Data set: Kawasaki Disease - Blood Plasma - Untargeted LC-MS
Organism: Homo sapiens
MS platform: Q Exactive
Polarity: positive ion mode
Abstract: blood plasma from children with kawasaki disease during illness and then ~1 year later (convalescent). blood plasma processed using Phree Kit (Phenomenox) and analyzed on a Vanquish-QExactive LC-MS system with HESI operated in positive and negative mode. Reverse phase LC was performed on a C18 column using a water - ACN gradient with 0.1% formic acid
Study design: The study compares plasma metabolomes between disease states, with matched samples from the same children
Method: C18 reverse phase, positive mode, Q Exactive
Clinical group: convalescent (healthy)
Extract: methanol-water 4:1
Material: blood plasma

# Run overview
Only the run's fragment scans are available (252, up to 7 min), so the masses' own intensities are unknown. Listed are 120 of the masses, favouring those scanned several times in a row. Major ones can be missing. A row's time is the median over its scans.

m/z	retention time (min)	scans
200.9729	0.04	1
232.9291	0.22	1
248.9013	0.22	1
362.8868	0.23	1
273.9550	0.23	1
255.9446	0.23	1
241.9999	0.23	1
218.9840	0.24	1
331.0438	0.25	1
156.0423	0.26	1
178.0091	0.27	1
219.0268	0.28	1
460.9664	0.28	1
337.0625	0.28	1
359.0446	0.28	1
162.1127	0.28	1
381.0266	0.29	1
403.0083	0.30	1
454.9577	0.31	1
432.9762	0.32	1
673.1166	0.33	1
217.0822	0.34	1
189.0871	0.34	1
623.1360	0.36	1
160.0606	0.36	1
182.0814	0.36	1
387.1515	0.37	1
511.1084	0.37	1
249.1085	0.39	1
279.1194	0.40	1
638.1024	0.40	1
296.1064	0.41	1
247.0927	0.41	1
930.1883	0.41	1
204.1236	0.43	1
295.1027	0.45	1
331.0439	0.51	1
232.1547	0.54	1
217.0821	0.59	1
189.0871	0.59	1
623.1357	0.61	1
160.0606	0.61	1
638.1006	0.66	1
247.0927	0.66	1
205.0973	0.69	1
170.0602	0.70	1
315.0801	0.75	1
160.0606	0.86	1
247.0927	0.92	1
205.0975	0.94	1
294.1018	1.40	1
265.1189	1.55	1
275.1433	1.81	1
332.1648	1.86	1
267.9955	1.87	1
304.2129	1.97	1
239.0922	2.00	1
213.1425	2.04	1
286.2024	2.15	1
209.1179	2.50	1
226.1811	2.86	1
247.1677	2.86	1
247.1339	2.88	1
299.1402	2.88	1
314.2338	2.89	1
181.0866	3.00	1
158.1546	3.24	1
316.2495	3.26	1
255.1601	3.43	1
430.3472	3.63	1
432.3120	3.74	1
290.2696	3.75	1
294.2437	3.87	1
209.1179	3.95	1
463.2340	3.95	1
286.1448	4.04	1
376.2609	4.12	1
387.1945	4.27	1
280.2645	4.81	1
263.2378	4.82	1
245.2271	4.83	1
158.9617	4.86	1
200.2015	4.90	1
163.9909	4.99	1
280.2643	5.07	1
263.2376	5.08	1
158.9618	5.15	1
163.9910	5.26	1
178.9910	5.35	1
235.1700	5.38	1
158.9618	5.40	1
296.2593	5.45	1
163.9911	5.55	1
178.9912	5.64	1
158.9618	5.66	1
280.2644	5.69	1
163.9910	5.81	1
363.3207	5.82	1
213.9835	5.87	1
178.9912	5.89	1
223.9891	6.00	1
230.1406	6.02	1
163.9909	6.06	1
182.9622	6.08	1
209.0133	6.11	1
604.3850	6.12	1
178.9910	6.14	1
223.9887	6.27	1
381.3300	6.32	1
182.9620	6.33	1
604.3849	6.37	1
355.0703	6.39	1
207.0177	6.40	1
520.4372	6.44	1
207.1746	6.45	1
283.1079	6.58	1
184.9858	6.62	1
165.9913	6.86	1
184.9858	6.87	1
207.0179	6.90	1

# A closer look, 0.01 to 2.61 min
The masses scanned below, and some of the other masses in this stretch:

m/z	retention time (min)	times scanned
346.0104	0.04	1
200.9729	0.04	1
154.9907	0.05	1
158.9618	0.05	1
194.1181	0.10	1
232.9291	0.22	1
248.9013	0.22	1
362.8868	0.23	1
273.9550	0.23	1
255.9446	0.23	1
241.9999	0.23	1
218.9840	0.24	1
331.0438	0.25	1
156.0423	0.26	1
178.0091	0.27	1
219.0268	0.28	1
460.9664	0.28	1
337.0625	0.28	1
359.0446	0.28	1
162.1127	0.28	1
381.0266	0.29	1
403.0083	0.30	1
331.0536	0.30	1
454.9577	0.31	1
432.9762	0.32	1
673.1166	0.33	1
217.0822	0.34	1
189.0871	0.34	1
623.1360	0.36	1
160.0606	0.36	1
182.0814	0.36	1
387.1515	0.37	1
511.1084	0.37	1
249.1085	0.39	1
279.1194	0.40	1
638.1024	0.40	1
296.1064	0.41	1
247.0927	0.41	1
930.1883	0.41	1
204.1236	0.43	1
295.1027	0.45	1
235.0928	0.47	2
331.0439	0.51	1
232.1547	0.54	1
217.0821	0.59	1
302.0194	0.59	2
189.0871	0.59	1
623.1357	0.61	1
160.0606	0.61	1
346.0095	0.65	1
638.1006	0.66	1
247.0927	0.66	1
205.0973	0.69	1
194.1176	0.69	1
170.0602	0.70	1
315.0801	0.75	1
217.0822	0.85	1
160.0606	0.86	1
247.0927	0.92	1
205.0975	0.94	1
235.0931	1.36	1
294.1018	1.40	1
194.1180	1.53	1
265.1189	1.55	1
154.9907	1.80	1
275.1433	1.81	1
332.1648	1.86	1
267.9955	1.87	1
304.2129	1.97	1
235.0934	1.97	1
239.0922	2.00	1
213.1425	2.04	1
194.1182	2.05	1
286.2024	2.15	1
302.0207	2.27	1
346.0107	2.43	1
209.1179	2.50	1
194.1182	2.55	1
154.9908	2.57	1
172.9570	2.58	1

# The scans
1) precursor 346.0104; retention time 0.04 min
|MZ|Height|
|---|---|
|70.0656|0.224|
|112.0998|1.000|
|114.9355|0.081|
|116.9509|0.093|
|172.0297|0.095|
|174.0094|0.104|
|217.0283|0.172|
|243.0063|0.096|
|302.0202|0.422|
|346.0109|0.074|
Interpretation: Mass differences fit CO2 to 302.0202. Low-mass fragments fit 70.0656 C4H8N+. No formula scored well. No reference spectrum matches.

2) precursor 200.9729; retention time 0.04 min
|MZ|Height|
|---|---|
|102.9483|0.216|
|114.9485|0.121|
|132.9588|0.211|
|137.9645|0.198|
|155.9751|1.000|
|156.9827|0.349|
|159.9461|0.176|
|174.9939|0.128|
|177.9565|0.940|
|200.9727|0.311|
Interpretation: Reads as inorganic or metal-containing ion. (p = 0.80)

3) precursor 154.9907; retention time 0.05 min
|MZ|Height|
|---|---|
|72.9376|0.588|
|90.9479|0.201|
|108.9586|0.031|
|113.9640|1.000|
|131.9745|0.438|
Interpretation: Reads as inorganic or metal-containing ion. (p = 0.80)

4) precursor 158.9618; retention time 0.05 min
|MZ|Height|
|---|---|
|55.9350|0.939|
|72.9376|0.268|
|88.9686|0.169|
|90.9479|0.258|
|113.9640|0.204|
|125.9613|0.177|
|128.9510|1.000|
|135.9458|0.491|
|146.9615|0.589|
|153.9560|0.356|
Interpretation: Reads as salt cluster ion. (p = 0.80)

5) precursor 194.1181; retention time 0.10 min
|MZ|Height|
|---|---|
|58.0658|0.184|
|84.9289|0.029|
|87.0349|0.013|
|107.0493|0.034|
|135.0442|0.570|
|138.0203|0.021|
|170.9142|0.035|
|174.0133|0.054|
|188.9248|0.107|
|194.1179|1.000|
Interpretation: Ion C11H16NO2+, likely [M]+ of C11H16NO2; structure open. (p = 0.78).
Ranked candidates for C11H16NO2 [M]+: 0.48 (4-carboxyphenyl)methyl-trimethylazanium, C[N+](C)(C)Cc1ccc(C(=O)O)cc1 | 0.03 (3-carboxyphenyl)methyl-trimethylazanium, C[N+](C)(C)Cc1cccc(C(=O)O)c1 | 0.49 other
Peak formulas, by exact mass: 194.1179 precursor | 135.0442 C8H7O2+ (C3H9N lost) | 107.0493 C7H7O+ (C4H9NO lost) | 58.0658 C3H8N+

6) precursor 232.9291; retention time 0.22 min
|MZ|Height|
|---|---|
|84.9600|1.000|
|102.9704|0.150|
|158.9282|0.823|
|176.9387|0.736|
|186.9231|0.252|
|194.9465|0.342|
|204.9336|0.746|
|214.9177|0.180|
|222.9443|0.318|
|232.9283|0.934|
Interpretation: Reads as inorganic or metal-containing ion. (p = 0.80)

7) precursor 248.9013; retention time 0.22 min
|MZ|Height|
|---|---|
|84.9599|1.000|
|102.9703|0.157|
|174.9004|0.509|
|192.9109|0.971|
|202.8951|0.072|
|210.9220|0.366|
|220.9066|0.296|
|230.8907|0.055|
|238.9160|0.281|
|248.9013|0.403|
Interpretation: Reads as inorganic or metal-containing ion. (p = 0.80)

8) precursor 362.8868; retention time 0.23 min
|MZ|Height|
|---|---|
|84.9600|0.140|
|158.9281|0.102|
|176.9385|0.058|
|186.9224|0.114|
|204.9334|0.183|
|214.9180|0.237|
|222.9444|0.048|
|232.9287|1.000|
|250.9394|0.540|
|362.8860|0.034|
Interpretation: Reads as inorganic or metal-containing ion. (p = 0.80)

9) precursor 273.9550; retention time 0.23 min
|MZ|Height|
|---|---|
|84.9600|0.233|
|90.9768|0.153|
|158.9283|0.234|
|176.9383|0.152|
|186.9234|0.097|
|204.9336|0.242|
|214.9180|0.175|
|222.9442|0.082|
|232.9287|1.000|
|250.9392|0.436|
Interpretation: Reads as inorganic or metal-containing ion. (p = 0.80)

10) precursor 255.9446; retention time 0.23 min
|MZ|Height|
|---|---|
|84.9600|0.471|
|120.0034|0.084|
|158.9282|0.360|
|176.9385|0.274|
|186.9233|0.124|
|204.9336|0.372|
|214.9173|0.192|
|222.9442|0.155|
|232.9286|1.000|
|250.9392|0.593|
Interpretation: Reads as inorganic or metal-containing ion. (p = 0.80)

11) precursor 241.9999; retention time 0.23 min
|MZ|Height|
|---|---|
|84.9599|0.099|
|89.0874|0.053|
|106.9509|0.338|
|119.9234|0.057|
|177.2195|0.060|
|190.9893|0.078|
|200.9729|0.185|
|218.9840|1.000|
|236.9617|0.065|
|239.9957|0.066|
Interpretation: Reads as inorganic or metal-containing ion. (p = 0.80)

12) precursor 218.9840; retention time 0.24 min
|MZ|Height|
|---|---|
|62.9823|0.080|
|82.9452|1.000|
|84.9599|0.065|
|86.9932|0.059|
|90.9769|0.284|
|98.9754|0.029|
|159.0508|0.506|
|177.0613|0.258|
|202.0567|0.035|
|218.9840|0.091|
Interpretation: Reads as inorganic or metal-containing ion. This scan alone may not settle the call. (p = 0.78)

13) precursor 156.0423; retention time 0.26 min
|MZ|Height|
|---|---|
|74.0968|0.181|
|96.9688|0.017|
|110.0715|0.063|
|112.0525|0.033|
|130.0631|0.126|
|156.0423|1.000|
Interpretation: Mass differences fit CO2 to 112.0525. No formula scored well. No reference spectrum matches.

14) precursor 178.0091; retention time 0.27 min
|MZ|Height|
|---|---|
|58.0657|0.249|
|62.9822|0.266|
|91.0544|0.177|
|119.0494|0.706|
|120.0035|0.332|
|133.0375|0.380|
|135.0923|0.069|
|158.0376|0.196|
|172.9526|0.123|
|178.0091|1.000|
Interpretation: No formula scored well. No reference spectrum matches.

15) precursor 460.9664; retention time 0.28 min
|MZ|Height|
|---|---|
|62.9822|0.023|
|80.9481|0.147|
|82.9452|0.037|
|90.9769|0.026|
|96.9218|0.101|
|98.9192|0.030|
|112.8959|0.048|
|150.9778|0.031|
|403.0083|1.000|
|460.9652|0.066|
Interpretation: Reads as inorganic or metal-containing ion. (p = 0.80)

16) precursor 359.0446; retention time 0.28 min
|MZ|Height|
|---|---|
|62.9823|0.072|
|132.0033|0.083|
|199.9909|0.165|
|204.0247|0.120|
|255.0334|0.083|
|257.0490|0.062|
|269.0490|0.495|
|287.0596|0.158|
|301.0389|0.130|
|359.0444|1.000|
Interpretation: Candidate ion formulas, none certain: C15H11N4O5S+, score 0.35. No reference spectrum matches.

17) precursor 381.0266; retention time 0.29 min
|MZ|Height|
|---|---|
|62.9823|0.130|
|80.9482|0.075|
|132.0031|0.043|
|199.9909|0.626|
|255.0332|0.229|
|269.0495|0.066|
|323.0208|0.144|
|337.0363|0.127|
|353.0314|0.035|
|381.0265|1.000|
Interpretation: Ion formula probably C14H10ClF4N2O4+. (p = 0.64).
Ranked candidates for C14H9ClF4N2O4 [M+H]+: 0.23 flufenpyr, Cc1c(C(F)(F)F)cnn(-c2cc(OCC(=O)O)c(Cl)cc2F)c1=O | 0.77 other
Peak formulas, by exact mass: 381.0265 precursor | 353.0314 C13H10ClF4N2O3+ (CO lost) | 337.0363 C13H10ClF4N2O2+ (CO2 lost) | 323.0208 C12H8ClF4N2O2+ (C2H2O2 lost) | 269.0495 C12H9F2NO4+• | 255.0332 C11H9ClFN2O2+

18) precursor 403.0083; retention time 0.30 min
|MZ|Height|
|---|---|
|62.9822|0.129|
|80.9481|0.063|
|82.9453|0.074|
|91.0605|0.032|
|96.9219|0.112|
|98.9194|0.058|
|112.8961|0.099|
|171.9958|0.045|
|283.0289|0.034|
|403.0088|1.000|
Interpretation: Reads as inorganic or metal-containing ion. (p = 0.80)

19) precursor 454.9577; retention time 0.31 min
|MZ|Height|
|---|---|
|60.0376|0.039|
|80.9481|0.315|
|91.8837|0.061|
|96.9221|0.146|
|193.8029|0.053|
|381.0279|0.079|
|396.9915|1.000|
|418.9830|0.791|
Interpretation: Reads as inorganic or metal-containing ion. (p = 0.80)

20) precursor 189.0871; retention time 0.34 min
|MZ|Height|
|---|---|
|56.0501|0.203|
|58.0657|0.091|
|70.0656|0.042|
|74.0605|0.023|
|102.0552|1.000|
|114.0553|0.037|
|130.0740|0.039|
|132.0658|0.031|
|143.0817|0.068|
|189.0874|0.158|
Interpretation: Ion C7H13N2O4+, likely [M+H]+ of C7H12N2O4; structure open. (p = 0.88). Class: Carboxylic acids and derivatives.
Ranked candidates for C7H12N2O4 [M+H]+: 0.37 2-[3-(carboxymethyl)imidazolidin-1-yl]acetic acid, O=C(O)CN1CCN(CC(=O)O)C1 | 0.63 other
Peak formulas, by exact mass: 189.0874 precursor | 143.0817 C6H11N2O2+ (CH2O2 lost) | 102.0552 C4H8NO2+ (C3H5NO2 lost) | 70.0656 C4H8N+ | 58.0657 C3H8N+ | 56.0501 C3H6N+

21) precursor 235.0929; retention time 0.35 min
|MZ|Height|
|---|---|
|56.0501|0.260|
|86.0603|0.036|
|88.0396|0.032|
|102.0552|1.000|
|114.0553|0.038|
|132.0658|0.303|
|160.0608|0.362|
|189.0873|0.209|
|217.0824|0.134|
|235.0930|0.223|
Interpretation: Likely Ethylenediaminetriacetic acid, O=C(O)CNCCN(CC(=O)O)CC(=O)O (C8H14N2O6, [M+H]+). (p = 0.71). Class: Carboxylic acids and derivatives.
Ranked candidates for C8H14N2O6 [M+H]+: 0.71 Ethylenediaminetriacetic acid, O=C(O)CNCCN(CC(=O)O)CC(=O)O | 0.29 other
Peak formulas, by exact mass: 235.0930 precursor | 217.0824 C8H13N2O5+ (H2O lost) | 189.0873 C7H13N2O4+ (CH2O2 lost) | 160.0608 C6H10NO4+ from *CCN(CC(=O)O)CC(=O)O | 132.0658 C5H10NO3+ | 102.0552 C4H8NO2+ from *CCNCC(=O)O | 56.0501 C3H6N+

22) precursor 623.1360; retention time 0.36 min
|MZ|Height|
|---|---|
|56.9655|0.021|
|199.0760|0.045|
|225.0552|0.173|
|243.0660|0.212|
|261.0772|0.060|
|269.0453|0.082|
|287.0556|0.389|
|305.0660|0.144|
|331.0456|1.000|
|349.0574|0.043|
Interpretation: Candidate ion formulas, none certain: C38H23O9+, score 0.45. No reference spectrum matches.

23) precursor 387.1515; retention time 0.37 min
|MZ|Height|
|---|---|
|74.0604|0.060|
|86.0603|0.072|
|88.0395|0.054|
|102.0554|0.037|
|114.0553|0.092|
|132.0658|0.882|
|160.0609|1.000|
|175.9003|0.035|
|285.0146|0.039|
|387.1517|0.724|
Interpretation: Low-mass fragments fit 132.0658 C5H10NO3+, 114.0553 C5H8NO2+, 88.0395 C3H6NO2+, 86.0603 C4H8NO+, 74.0604 C3H8NO+. Candidate ion formulas, none certain: C15H23N4O8+, score 0.40. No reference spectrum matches.

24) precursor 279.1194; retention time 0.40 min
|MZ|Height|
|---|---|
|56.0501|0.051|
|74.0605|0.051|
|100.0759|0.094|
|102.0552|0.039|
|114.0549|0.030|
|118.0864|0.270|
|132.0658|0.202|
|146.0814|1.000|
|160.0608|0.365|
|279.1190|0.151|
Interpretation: Likely Hydroxyethylethylenediaminetriacetic acid, O=C(O)CN(CCO)CCN(CC(=O)O)CC(=O)O (C10H18N2O7, [M+H]+). (p = 0.80). Class: Carboxylic acids and derivatives.
Ranked candidates for C10H18N2O7 [M+H]+: 0.80 Hydroxyethylethylenediaminetriacetic acid, O=C(O)CN(CCO)CCN(CC(=O)O)CC(=O)O | 0.20 other
Peak formulas, by exact mass: 279.1190 precursor | 160.0608 C6H10NO4+ from *CCN(CC(=O)O)CC(=O)O | 146.0814 C6H12NO3+ from *CCN(CCO)CC(=O)O | 132.0658 C5H10NO3+ from *CN(CCO)CC(=O)O | 118.0864 C5H12NO2+ | 100.0759 C5H10NO+ | 74.0605 C3H8NO+ | 56.0501 C3H6N+

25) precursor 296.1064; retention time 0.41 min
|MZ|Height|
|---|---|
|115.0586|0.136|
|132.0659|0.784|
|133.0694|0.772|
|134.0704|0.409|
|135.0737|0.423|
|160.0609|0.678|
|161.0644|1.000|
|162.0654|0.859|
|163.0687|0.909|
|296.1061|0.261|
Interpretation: Low-mass fragments fit 132.0659 C5H10NO3+. No formula scored well. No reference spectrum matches.

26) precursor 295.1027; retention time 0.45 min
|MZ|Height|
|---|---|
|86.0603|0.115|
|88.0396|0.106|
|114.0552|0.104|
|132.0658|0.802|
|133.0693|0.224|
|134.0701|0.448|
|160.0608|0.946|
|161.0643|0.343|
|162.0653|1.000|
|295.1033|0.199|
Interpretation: Low-mass fragments fit 132.0658 C5H10NO3+, 114.0552 C5H8NO2+, 88.0396 C3H6NO2+, 86.0603 C4H8NO+. No formula scored well. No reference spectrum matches.

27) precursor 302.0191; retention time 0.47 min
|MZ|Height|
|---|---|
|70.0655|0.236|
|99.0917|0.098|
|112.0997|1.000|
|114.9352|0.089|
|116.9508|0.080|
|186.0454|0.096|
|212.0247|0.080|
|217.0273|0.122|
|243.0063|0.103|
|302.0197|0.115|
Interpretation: Low-mass fragments fit 99.0917 C5H11N2+, 70.0655 C4H8N+. No formula scored well. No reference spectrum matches.

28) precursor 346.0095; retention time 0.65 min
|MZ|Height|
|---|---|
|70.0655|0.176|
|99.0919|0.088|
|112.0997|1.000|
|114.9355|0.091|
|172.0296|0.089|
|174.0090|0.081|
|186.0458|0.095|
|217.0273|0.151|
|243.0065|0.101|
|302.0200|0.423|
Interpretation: Mass differences fit CO2 to 302.0200. Low-mass fragments fit 99.0919 C5H11N2+, 70.0655 C4H8N+. No formula scored well. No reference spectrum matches.

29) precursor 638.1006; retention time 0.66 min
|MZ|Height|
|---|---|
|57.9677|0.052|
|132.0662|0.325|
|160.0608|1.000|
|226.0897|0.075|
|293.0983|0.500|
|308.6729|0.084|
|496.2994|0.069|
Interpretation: Candidate ion formulas, none certain: C26H24NO18+, score 0.51; C30H24NO13S+, score 0.10. The first would be C26H20O18 as [M+NH4]+. Assuming C26H24NO18+: fragments: 293.0983 C22H13O+, 160.0608 C6H10NO4+. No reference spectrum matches.

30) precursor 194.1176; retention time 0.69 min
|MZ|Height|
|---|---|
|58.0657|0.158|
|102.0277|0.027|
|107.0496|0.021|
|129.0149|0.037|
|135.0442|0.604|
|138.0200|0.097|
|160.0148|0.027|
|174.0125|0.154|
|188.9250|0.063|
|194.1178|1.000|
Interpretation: Ion C11H16NO2+, likely [M]+ of C11H16NO2; structure open. (p = 0.78).
Ranked candidates for C11H16NO2 [M]+: 0.48 (4-carboxyphenyl)methyl-trimethylazanium, C[N+](C)(C)Cc1ccc(C(=O)O)cc1 | 0.03 (3-carboxyphenyl)methyl-trimethylazanium, C[N+](C)(C)Cc1cccc(C(=O)O)c1 | 0.49 other
Peak formulas, by exact mass: 194.1178 precursor | 135.0442 C8H7O2+ (C3H9N lost) | 58.0657 C3H8N+

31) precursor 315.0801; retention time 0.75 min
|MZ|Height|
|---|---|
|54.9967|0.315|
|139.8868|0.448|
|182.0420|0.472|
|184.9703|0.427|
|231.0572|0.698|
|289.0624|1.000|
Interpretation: Ion formula C10H16N2NaO8+; adduct and structure open. Another ion of the same compound would help confirm this.

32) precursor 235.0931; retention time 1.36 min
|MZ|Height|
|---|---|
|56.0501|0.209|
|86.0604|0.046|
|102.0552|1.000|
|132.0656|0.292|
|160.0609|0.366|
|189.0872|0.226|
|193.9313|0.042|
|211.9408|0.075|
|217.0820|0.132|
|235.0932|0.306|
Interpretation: Likely Ethylenediaminetriacetic acid, O=C(O)CNCCN(CC(=O)O)CC(=O)O (C8H14N2O6, [M+H]+). (p = 0.71). Class: Carboxylic acids and derivatives.
Ranked candidates for C8H14N2O6 [M+H]+: 0.71 Ethylenediaminetriacetic acid, O=C(O)CNCCN(CC(=O)O)CC(=O)O | 0.29 other
Peak formulas, by exact mass: 235.0932 precursor | 217.0820 C8H13N2O5+ (H2O lost) | 189.0872 C7H13N2O4+ (CH2O2 lost) | 160.0609 C6H10NO4+ from *CCN(CC(=O)O)CC(=O)O | 132.0656 C5H10NO3+ | 102.0552 C4H8NO2+ from *CCNCC(=O)O | 86.0604 C4H8NO+ | 56.0501 C3H6N+

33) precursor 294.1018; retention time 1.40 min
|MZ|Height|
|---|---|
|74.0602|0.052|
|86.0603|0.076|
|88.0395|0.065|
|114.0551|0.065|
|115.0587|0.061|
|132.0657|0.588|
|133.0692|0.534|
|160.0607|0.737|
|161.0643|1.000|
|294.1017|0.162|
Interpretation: Ion formula probably C10H17N2O8+. The selected precursor is its M+1 isotope peak.

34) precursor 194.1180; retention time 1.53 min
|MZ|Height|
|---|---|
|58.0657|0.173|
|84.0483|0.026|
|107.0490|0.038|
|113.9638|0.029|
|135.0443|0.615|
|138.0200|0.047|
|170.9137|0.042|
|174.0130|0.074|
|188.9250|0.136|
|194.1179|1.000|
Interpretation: Ion C11H16NO2+, likely [M]+ of C11H16NO2; structure open. (p = 0.78).
Ranked candidates for C11H16NO2 [M]+: 0.48 (4-carboxyphenyl)methyl-trimethylazanium, C[N+](C)(C)Cc1ccc(C(=O)O)cc1 | 0.03 (3-carboxyphenyl)methyl-trimethylazanium, C[N+](C)(C)Cc1cccc(C(=O)O)c1 | 0.49 other
Peak formulas, by exact mass: 194.1179 precursor | 135.0443 C8H7O2+ (C3H9N lost) | 107.0490 C7H7O+ (C4H9NO lost) | 58.0657 C3H8N+

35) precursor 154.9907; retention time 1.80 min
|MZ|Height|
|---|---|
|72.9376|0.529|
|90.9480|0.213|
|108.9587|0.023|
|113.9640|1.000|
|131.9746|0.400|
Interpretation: Reads as inorganic or metal-containing ion. (p = 0.80)

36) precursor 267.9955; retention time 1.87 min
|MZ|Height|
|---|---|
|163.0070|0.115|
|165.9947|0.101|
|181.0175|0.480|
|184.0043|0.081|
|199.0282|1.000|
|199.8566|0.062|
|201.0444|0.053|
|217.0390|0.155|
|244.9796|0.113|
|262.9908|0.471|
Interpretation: Reads as metal adduct ion. (p = 0.72)

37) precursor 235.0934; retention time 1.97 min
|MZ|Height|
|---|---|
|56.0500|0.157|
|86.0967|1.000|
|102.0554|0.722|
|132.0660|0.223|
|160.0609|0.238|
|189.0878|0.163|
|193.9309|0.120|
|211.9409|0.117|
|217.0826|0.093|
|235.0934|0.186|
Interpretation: Tentatively Ethylenediaminetriacetic acid, O=C(O)CNCCN(CC(=O)O)CC(=O)O (C8H14N2O6, [M+H]+). (p = 0.65).
Ranked candidates for C8H14N2O6 [M+H]+: 0.65 Ethylenediaminetriacetic acid, O=C(O)CNCCN(CC(=O)O)CC(=O)O | 0.35 other
Peak formulas, by exact mass: 235.0934 precursor | 217.0826 C8H13N2O5+ (H2O lost) | 189.0878 C7H13N2O4+ (CH2O2 lost) | 160.0609 C6H10NO4+ (C2H5NO2 lost) | 132.0660 C5H10NO3+ | 102.0554 C4H8NO2+ | 86.0967 C5H12N+ | 56.0500 C3H6N+

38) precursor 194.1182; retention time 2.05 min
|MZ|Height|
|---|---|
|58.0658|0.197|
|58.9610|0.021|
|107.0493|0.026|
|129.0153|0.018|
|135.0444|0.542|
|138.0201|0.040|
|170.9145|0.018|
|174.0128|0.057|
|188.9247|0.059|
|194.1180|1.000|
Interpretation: Ion C11H16NO2+, likely [M]+ of C11H16NO2; structure open. (p = 0.78).
Ranked candidates for C11H16NO2 [M]+: 0.48 (4-carboxyphenyl)methyl-trimethylazanium, C[N+](C)(C)Cc1ccc(C(=O)O)cc1 | 0.03 (3-carboxyphenyl)methyl-trimethylazanium, C[N+](C)(C)Cc1cccc(C(=O)O)c1 | 0.49 other
Peak formulas, by exact mass: 194.1180 precursor | 135.0444 C8H7O2+ (C3H9N lost) | 107.0493 C7H7O+ (C4H9NO lost) | 58.0658 C3H8N+

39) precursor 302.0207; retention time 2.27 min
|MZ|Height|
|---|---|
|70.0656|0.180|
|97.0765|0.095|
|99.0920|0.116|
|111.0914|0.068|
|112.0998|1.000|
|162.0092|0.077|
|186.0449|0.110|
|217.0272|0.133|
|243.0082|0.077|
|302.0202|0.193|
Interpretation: Low-mass fragments fit 99.0920 C5H11N2+, 97.0765 C5H9N2+, 70.0656 C4H8N+. No formula scored well. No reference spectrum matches.

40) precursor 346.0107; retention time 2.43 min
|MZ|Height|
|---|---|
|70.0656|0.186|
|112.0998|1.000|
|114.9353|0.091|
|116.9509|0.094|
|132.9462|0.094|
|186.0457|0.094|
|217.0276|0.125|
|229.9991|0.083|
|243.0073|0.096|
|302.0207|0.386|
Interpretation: Mass differences fit CO2 to 302.0207. Low-mass fragments fit 70.0656 C4H8N+. Candidate ion formulas, none certain: C9H13KN3O7S+, score 0.08. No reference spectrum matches.

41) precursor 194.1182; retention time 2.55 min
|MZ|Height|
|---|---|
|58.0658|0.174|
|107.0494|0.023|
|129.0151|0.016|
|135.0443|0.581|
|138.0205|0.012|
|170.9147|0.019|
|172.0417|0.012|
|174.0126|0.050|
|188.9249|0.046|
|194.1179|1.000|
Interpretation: Ion C11H16NO2+, likely [M]+ of C11H16NO2; structure open. (p = 0.78).
Ranked candidates for C11H16NO2 [M]+: 0.48 (4-carboxyphenyl)methyl-trimethylazanium, C[N+](C)(C)Cc1ccc(C(=O)O)cc1 | 0.03 (3-carboxyphenyl)methyl-trimethylazanium, C[N+](C)(C)Cc1cccc(C(=O)O)c1 | 0.49 other
Peak formulas, by exact mass: 194.1179 precursor | 135.0443 C8H7O2+ (C3H9N lost) | 58.0658 C3H8N+

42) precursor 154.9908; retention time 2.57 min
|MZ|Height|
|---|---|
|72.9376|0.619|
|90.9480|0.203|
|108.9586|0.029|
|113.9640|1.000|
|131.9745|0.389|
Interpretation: Reads as inorganic or metal-containing ion. (p = 0.80)

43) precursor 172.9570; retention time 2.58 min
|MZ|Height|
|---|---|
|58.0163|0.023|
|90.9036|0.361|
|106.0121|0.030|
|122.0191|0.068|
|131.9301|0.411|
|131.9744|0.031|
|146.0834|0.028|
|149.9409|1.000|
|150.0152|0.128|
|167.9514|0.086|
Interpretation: Reads as inorganic or metal-containing ion. (p = 0.80)

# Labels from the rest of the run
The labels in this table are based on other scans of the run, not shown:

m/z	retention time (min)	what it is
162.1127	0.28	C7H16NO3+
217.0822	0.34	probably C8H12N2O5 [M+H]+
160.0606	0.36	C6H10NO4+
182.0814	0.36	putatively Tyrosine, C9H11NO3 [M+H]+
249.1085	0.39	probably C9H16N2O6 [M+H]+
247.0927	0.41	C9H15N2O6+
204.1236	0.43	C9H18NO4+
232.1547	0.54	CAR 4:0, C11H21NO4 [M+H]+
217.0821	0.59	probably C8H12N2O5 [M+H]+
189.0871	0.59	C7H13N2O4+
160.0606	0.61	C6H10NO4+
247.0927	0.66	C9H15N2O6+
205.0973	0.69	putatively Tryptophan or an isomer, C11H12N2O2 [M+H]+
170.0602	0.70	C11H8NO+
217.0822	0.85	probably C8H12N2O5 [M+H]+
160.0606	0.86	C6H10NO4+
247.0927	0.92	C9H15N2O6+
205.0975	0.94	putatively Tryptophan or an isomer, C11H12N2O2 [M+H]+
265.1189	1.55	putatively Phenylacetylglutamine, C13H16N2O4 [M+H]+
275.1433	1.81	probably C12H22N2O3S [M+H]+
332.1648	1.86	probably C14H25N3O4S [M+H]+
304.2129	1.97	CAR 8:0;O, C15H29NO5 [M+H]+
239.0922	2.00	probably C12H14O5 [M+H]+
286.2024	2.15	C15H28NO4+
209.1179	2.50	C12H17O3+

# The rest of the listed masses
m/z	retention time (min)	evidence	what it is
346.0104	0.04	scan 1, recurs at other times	unlabelled (perhaps background, or a peak's tail)
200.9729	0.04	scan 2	probably an inorganic or metal-containing ion
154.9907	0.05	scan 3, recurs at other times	probably an inorganic or metal-containing ion (perhaps background, or a peak's tail)
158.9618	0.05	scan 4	probably a salt cluster ion
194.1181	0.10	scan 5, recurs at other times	probably C11H16NO2 [M]+ (perhaps background, or a peak's tail)
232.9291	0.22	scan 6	probably an inorganic or metal-containing ion
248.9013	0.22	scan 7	probably an inorganic or metal-containing ion
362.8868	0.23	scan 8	probably an inorganic or metal-containing ion
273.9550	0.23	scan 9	probably an inorganic or metal-containing ion
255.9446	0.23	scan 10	probably an inorganic or metal-containing ion
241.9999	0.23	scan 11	probably an inorganic or metal-containing ion
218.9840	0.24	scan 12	probably an inorganic or metal-containing ion
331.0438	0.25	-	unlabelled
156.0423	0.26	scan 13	unlabelled
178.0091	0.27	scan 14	unlabelled
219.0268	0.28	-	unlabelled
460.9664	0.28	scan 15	probably an inorganic or metal-containing ion
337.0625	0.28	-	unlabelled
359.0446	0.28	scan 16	unlabelled
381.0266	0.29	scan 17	tentatively C14H10ClF4N2O4+
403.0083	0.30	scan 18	probably an inorganic or metal-containing ion
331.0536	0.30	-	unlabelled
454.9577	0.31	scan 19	probably an inorganic or metal-containing ion
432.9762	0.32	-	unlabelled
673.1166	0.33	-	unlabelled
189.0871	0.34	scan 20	probably C7H12N2O4 [M+H]+
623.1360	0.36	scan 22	unlabelled
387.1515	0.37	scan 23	unlabelled
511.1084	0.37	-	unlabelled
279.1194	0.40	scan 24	likely Hydroxyethylethylenediaminetriacetic acid, C10H18N2O7 [M+H]+, usually a lab contaminant
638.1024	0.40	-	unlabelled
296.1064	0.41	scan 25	unlabelled
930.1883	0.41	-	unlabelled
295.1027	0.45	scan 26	unlabelled
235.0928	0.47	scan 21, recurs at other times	likely Ethylenediaminetriacetic acid, C8H14N2O6 [M+H]+ (perhaps background, or a peak's tail)
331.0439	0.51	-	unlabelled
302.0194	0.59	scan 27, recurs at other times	unlabelled (perhaps background, or a peak's tail)
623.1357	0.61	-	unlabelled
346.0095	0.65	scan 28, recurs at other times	unlabelled (perhaps background, or a peak's tail)
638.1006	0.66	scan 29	unlabelled
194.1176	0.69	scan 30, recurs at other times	probably C11H16NO2 [M]+ (perhaps background, or a peak's tail)
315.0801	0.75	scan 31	probably C10H16N2NaO8+
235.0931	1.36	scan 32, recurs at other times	likely Ethylenediaminetriacetic acid, C8H14N2O6 [M+H]+ (perhaps background, or a peak's tail)
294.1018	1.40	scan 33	perhaps an isotope peak of C10H17N2O8+
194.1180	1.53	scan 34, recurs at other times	probably C11H16NO2 [M]+ (perhaps background, or a peak's tail)
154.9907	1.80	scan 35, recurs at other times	probably an inorganic or metal-containing ion (perhaps background, or a peak's tail)
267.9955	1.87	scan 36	probably a metal adduct ion
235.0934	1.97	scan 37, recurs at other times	tentatively Ethylenediaminetriacetic acid, C8H14N2O6 [M+H]+ (perhaps background, or a peak's tail)
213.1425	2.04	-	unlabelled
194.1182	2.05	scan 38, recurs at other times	probably C11H16NO2 [M]+ (perhaps background, or a peak's tail)
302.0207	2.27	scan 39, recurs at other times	unlabelled (perhaps background, or a peak's tail)
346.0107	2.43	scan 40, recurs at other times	unlabelled (perhaps background, or a peak's tail)
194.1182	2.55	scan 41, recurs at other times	probably C11H16NO2 [M]+ (perhaps background, or a peak's tail)
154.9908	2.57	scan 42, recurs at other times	probably an inorganic or metal-containing ion (perhaps background, or a peak's tail)
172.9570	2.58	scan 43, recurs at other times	probably an inorganic or metal-containing ion (perhaps background, or a peak's tail)